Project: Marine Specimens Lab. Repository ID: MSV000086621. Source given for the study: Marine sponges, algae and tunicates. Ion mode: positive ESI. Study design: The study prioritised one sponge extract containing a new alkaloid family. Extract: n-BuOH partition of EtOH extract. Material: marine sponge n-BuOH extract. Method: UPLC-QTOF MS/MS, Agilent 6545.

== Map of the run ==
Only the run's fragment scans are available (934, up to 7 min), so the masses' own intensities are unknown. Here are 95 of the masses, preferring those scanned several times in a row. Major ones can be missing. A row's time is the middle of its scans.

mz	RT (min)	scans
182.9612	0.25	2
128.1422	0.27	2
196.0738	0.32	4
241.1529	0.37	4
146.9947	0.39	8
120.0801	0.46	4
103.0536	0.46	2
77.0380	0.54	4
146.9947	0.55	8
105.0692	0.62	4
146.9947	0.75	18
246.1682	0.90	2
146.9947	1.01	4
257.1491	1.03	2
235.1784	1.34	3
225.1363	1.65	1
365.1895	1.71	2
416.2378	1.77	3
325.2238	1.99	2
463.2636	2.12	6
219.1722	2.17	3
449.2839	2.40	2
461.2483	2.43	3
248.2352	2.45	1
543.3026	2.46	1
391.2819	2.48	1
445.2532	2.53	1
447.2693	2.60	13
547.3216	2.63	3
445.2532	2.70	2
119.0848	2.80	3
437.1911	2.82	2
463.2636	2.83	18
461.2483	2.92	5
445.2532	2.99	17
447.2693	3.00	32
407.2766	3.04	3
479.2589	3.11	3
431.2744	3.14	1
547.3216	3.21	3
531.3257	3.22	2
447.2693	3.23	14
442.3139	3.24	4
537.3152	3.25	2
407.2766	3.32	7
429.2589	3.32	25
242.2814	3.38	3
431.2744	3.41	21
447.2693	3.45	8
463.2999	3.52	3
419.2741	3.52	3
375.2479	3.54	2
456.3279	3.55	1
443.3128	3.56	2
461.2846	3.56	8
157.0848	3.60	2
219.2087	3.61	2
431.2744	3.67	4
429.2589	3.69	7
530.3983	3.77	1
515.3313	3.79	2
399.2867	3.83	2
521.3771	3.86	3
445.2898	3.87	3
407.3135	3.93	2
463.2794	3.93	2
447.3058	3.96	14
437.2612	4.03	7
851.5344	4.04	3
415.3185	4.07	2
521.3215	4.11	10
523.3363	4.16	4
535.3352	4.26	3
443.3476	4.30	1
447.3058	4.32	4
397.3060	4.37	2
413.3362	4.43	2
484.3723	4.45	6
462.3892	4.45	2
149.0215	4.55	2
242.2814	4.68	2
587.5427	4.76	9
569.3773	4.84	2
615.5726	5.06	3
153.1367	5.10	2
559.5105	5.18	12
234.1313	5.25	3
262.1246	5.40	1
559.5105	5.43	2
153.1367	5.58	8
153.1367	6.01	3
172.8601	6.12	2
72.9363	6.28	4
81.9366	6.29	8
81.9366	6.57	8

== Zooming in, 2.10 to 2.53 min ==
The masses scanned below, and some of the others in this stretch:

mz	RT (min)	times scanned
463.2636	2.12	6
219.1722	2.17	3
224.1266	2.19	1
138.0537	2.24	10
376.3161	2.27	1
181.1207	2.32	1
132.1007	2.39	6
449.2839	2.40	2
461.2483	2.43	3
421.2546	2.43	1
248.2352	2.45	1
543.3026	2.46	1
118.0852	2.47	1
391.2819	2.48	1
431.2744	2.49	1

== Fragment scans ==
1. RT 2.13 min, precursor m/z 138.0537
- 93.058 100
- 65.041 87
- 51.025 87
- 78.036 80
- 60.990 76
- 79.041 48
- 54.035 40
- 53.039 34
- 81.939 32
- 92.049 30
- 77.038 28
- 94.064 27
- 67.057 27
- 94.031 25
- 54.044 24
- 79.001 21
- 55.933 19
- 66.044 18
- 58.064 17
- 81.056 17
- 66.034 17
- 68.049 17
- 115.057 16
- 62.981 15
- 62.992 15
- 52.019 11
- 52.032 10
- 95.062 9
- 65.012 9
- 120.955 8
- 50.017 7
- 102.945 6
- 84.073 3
Composition C7H8NO2+; not identified further. A better scan would help confirm this. Much of the strong signal is not assigned to this ion.

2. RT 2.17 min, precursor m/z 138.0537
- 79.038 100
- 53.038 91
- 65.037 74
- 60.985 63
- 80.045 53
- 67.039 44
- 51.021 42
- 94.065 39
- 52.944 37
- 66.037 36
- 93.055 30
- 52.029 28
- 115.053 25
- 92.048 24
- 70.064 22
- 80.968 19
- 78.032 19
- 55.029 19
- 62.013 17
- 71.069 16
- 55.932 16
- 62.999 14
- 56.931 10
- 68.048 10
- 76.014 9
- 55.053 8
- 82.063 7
Composition C7H8NO2+; not identified further. A better scan would help confirm this. Much of the strong signal is not assigned to this ion.

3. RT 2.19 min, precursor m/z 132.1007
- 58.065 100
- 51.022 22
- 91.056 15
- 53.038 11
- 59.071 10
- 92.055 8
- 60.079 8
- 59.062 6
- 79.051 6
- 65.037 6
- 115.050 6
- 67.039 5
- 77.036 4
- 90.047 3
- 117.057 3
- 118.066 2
Composition C6H14NO2+; not identified further. A better scan would help confirm this.
Peaks: m/z 65.037 C5H5+; m/z 58.065 C3H8N+; m/z 53.038 C4H5+; m/z 51.022 C4H3+
Structure candidates, most likely first: Alanine betaine, CC(C(=O)[O-])[N+](C)(C)C as [M+H]+: 0.26; (2-methoxy-2-oxoethyl)-trimethylazanium, COC(=O)C[N+](C)(C)C as [M]+: 0.05; Beta-alanine betaine, C[N+](C)(C)CCC(=O)[O-] as [M+H]+: 0.04; (3-hydroxy-2-oxopropyl)-trimethylazanium, C[N+](C)(C)CC(=O)CO as [M]+: 0.03; none of these: 0.62

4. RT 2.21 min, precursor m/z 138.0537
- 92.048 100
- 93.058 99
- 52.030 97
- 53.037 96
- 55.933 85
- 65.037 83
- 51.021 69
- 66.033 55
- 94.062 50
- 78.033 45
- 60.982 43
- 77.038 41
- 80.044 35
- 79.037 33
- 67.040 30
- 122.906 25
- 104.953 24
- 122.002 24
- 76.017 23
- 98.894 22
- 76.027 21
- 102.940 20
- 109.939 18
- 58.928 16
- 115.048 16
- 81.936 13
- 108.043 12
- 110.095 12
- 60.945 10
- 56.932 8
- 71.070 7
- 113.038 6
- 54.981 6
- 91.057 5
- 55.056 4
Composition C7H8NO2+; not identified further. A better scan would help confirm this. Much of the strong signal is not assigned to this ion.

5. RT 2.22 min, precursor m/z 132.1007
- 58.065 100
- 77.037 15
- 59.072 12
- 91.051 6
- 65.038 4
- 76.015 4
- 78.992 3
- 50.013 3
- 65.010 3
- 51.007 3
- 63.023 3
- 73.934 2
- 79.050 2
Composition C6H14NO2+; not identified further. A better scan would help confirm this.
Peaks: m/z 58.065 C3H8N+
Structure candidates, most likely first: Alanine betaine, CC(C(=O)[O-])[N+](C)(C)C as [M+H]+: 0.26; (2-methoxy-2-oxoethyl)-trimethylazanium, COC(=O)C[N+](C)(C)C as [M]+: 0.05; Beta-alanine betaine, C[N+](C)(C)CCC(=O)[O-] as [M+H]+: 0.04; (3-hydroxy-2-oxopropyl)-trimethylazanium, C[N+](C)(C)CC(=O)CO as [M]+: 0.03; none of these: 0.62

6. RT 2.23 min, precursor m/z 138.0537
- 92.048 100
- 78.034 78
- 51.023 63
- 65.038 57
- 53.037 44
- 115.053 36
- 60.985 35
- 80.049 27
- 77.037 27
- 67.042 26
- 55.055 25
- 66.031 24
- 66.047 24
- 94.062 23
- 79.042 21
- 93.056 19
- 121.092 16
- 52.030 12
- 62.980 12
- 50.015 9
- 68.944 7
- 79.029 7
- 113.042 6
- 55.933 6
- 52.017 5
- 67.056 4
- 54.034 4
Composition C7H8NO2+; not identified further. Class: Pyridines and derivatives.
Peaks: m/z 92.048 C6H6N+; m/z 80.049 C5H6N+; m/z 78.034 C5H4N+; m/z 65.038 C5H5+; m/z 55.055 C4H7+; m/z 52.017 C3H2N+; m/z 51.023 C4H3+

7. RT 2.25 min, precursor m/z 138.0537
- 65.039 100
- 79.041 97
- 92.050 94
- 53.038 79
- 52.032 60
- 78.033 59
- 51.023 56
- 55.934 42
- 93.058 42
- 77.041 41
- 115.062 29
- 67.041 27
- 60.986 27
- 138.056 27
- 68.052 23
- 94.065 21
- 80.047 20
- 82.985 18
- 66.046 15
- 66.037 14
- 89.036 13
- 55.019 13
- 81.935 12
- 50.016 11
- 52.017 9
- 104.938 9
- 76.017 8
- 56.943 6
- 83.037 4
Composition C7H8NO2+; not identified further. Class: Pyridines and derivatives.
Peaks: m/z 138.056 precursor; m/z 94.065 C6H8N+; m/z 92.050 C6H6N+; m/z 78.033 C5H4N+; m/z 65.039 C5H5+; m/z 55.019 C3H3O+; m/z 53.038 C4H5+; m/z 52.017 C3H2N+; m/z 51.023 C4H3+

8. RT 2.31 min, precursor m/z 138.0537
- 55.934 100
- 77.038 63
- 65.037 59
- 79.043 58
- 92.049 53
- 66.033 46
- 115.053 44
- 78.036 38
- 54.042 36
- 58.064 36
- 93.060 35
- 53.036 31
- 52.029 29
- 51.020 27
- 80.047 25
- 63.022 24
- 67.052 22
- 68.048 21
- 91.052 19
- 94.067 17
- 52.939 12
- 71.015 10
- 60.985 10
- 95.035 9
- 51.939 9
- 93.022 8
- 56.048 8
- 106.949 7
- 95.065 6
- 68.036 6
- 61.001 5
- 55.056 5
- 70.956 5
Composition C7H8NO2+; not identified further. Much of the strong signal is not assigned to this ion.

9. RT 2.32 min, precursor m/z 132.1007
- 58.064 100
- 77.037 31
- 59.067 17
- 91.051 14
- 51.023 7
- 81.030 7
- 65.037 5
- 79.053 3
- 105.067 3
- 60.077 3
Composition C6H14NO2+; not identified further. A better scan would help confirm this.
Peaks: m/z 58.064 C3H8N+; m/z 51.023 C4H3+
Structure candidates, most likely first: (3-hydroxy-2-oxopropyl)-trimethylazanium, C[N+](C)(C)CC(=O)CO as [M]+: 0.04; Alanine betaine, CC(C(=O)[O-])[N+](C)(C)C as [M]+: 0.04; (2-methoxy-2-oxoethyl)-trimethylazanium, COC(=O)C[N+](C)(C)C as [M]+: 0.03; none of these: 0.89

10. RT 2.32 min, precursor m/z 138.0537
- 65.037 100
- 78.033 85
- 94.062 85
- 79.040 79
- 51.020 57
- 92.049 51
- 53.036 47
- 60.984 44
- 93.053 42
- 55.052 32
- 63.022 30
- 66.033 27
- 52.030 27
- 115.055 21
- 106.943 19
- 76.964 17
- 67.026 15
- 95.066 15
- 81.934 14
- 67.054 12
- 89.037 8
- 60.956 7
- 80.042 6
Composition C7H8NO2+; not identified further. A better scan would help confirm this. Much of the strong signal is not assigned to this ion.

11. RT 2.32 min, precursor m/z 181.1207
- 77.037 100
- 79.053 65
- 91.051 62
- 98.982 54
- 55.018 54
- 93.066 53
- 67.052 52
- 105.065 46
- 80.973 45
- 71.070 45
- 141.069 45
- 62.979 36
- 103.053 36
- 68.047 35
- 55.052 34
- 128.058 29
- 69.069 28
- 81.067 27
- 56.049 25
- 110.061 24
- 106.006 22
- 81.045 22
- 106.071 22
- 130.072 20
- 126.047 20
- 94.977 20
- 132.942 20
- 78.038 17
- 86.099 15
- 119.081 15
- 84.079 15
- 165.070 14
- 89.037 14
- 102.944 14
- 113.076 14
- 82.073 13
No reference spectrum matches. No confident formula. Fragments with one fitting formula: 110.061 C6H8NO+, 69.069 C5H9+, 55.018 C3H3O+.

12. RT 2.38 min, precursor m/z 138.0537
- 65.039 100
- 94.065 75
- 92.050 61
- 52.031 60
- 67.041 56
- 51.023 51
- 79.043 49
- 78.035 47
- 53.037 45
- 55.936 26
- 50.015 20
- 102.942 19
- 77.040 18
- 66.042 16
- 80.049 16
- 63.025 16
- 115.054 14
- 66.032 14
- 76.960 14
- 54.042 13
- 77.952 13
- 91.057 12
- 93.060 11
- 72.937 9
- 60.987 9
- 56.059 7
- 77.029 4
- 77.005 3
Composition C7H8NO2+; not identified further. Class: Pyridines and derivatives.
Peaks: m/z 94.065 C6H8N+; m/z 92.050 C6H6N+; m/z 66.032 C4H4N+; m/z 65.039 C5H5+; m/z 53.037 C4H5+; m/z 51.023 C4H3+

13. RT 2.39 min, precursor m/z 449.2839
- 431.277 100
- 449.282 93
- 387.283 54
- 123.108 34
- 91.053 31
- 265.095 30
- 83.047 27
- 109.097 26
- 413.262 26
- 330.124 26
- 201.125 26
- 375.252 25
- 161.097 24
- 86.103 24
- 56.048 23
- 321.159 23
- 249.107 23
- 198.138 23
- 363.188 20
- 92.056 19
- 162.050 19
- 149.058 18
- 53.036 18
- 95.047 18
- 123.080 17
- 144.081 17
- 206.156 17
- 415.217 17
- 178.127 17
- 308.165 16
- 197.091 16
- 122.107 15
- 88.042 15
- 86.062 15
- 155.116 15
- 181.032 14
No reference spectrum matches. No confident formula. Mass differences fit 2 H2O to 413.262. Fragments with one fitting formula: 144.081 C10H10N+.

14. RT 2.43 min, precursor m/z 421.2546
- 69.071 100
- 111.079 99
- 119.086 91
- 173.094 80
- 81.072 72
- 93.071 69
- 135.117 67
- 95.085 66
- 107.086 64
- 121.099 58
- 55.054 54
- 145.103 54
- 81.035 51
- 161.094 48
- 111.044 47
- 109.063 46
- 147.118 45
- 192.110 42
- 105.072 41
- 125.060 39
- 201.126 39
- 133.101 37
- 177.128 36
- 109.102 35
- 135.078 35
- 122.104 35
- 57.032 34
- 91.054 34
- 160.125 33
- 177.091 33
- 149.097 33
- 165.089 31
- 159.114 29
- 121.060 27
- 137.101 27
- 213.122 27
C24H37O6+ fits the precursor's mass; [M+H]+ of C24H36O6. Structure not assigned.
Peaks: m/z 201.126 C14H17O+; m/z 177.128 C12H17O+; m/z 177.091 C11H13O2+; m/z 149.097 C10H13O+; m/z 147.118 C11H15+; m/z 135.117 C10H15+; m/z 133.101 C10H13+; m/z 125.060 C7H9O2+; m/z 119.086 C9H11+; m/z 111.079 C7H11O+; m/z 111.044 C6H7O2+; m/z 109.102 C8H13+; m/z 107.086 C8H11+; m/z 95.085 C7H11+; m/z 93.071 C7H9+; m/z 91.054 C7H7+; m/z 81.035 C5H5O+; m/z 69.071 C5H9+; m/z 55.054 C4H7+

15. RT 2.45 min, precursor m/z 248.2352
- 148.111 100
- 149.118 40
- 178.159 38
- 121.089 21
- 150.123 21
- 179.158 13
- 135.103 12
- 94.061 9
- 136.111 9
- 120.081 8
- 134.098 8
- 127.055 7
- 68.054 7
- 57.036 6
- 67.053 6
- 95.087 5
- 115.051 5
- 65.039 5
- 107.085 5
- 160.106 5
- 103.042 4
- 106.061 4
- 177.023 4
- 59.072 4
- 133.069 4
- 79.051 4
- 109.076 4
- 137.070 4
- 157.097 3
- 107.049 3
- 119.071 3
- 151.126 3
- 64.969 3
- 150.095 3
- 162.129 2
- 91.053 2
Composition C17H30N+; not identified further.
Peaks: m/z 178.159 C12H20N+; m/z 148.111 C10H14N+; m/z 136.111 C9H14N+; m/z 120.081 C8H10N+; m/z 107.085 C8H11+; m/z 95.087 C7H11+; m/z 67.053 C5H7+; m/z 65.039 C5H5+

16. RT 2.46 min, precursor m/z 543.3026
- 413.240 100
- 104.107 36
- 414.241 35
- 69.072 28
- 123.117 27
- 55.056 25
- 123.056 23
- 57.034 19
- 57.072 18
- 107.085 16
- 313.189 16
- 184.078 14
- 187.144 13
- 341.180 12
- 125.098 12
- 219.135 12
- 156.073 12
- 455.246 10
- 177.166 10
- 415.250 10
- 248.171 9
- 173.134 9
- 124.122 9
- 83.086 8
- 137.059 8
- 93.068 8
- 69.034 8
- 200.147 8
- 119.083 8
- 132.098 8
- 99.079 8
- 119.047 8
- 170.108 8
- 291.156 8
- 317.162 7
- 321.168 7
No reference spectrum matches. No confident formula. Fragments with one fitting formula: 123.117 C9H15+, 104.107 C5H14NO+, 83.086 C6H11+, 69.034 C4H5O+, 57.034 C3H5O+, 55.056 C4H7+. Commonly read as 104.107 (choline), though other structures fit.

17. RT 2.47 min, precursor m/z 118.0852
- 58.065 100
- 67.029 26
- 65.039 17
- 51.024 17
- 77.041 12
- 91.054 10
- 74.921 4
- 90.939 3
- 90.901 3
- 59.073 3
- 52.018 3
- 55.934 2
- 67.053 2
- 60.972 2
Composition C5H12NO2+; not identified further.
Peaks: m/z 65.039 C5H5+; m/z 58.065 C3H8N+; m/z 51.024 C4H3+

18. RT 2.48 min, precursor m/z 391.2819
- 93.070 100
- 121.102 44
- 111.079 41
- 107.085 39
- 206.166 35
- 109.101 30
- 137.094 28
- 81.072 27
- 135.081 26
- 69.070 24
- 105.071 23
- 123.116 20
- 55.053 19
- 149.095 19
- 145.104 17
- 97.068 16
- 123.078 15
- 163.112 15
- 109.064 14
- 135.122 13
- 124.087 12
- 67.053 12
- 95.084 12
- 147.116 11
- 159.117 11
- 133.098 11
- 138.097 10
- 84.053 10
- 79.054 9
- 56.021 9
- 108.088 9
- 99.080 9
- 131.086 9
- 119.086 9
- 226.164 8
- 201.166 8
Best ion formula, uncertain: C24H39O4+.
Peaks: m/z 163.112 C11H15O+; m/z 159.117 C12H15+; m/z 149.095 C10H13O+; m/z 147.116 C11H15+; m/z 137.094 C9H13O+; m/z 135.081 C9H11O+; m/z 131.086 C10H11+; m/z 123.116 C9H15+; m/z 121.102 C9H13+; m/z 119.086 C9H11+; m/z 111.079 C7H11O+; m/z 109.101 C8H13+; m/z 109.064 C7H9O+; m/z 107.085 C8H11+; m/z 105.071 C8H9+; m/z 99.080 C6H11O+; m/z 95.084 C7H11+; m/z 93.070 C7H9+; m/z 79.054 C6H7+; m/z 69.070 C5H9+; m/z 55.053 C4H7+

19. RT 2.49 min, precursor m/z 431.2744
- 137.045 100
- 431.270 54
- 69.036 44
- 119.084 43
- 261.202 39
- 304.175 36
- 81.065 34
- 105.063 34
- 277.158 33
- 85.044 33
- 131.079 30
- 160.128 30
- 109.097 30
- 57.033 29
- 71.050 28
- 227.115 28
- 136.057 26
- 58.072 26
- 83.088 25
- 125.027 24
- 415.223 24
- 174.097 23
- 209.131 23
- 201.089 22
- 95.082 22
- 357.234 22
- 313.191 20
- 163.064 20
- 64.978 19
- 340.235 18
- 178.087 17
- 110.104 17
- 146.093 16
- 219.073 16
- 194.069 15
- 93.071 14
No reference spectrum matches. No confident formula. Fragments with one fitting formula: 93.071 C7H9+, 57.033 C3H5O+.

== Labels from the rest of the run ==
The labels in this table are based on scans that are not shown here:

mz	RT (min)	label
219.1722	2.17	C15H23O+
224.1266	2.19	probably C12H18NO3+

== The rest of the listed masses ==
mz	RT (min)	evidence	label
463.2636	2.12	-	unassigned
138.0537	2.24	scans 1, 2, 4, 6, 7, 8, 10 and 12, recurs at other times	probably C7H8NO2+ (the spectrum may be mixed) (perhaps background, or a peak's tail)
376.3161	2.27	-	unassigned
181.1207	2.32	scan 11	unassigned
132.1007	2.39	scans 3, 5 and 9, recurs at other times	probably C6H14NO2+ (perhaps background, or a peak's tail)
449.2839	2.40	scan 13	unassigned
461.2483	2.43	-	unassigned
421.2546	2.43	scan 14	probably C24H36O6 [M+H]+
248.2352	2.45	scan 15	C17H30N+
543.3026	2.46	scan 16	unassigned
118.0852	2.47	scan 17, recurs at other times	C5H12NO2+ (perhaps background, or a peak's tail)
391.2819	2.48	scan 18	tentatively C24H39O4+
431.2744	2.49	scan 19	unassigned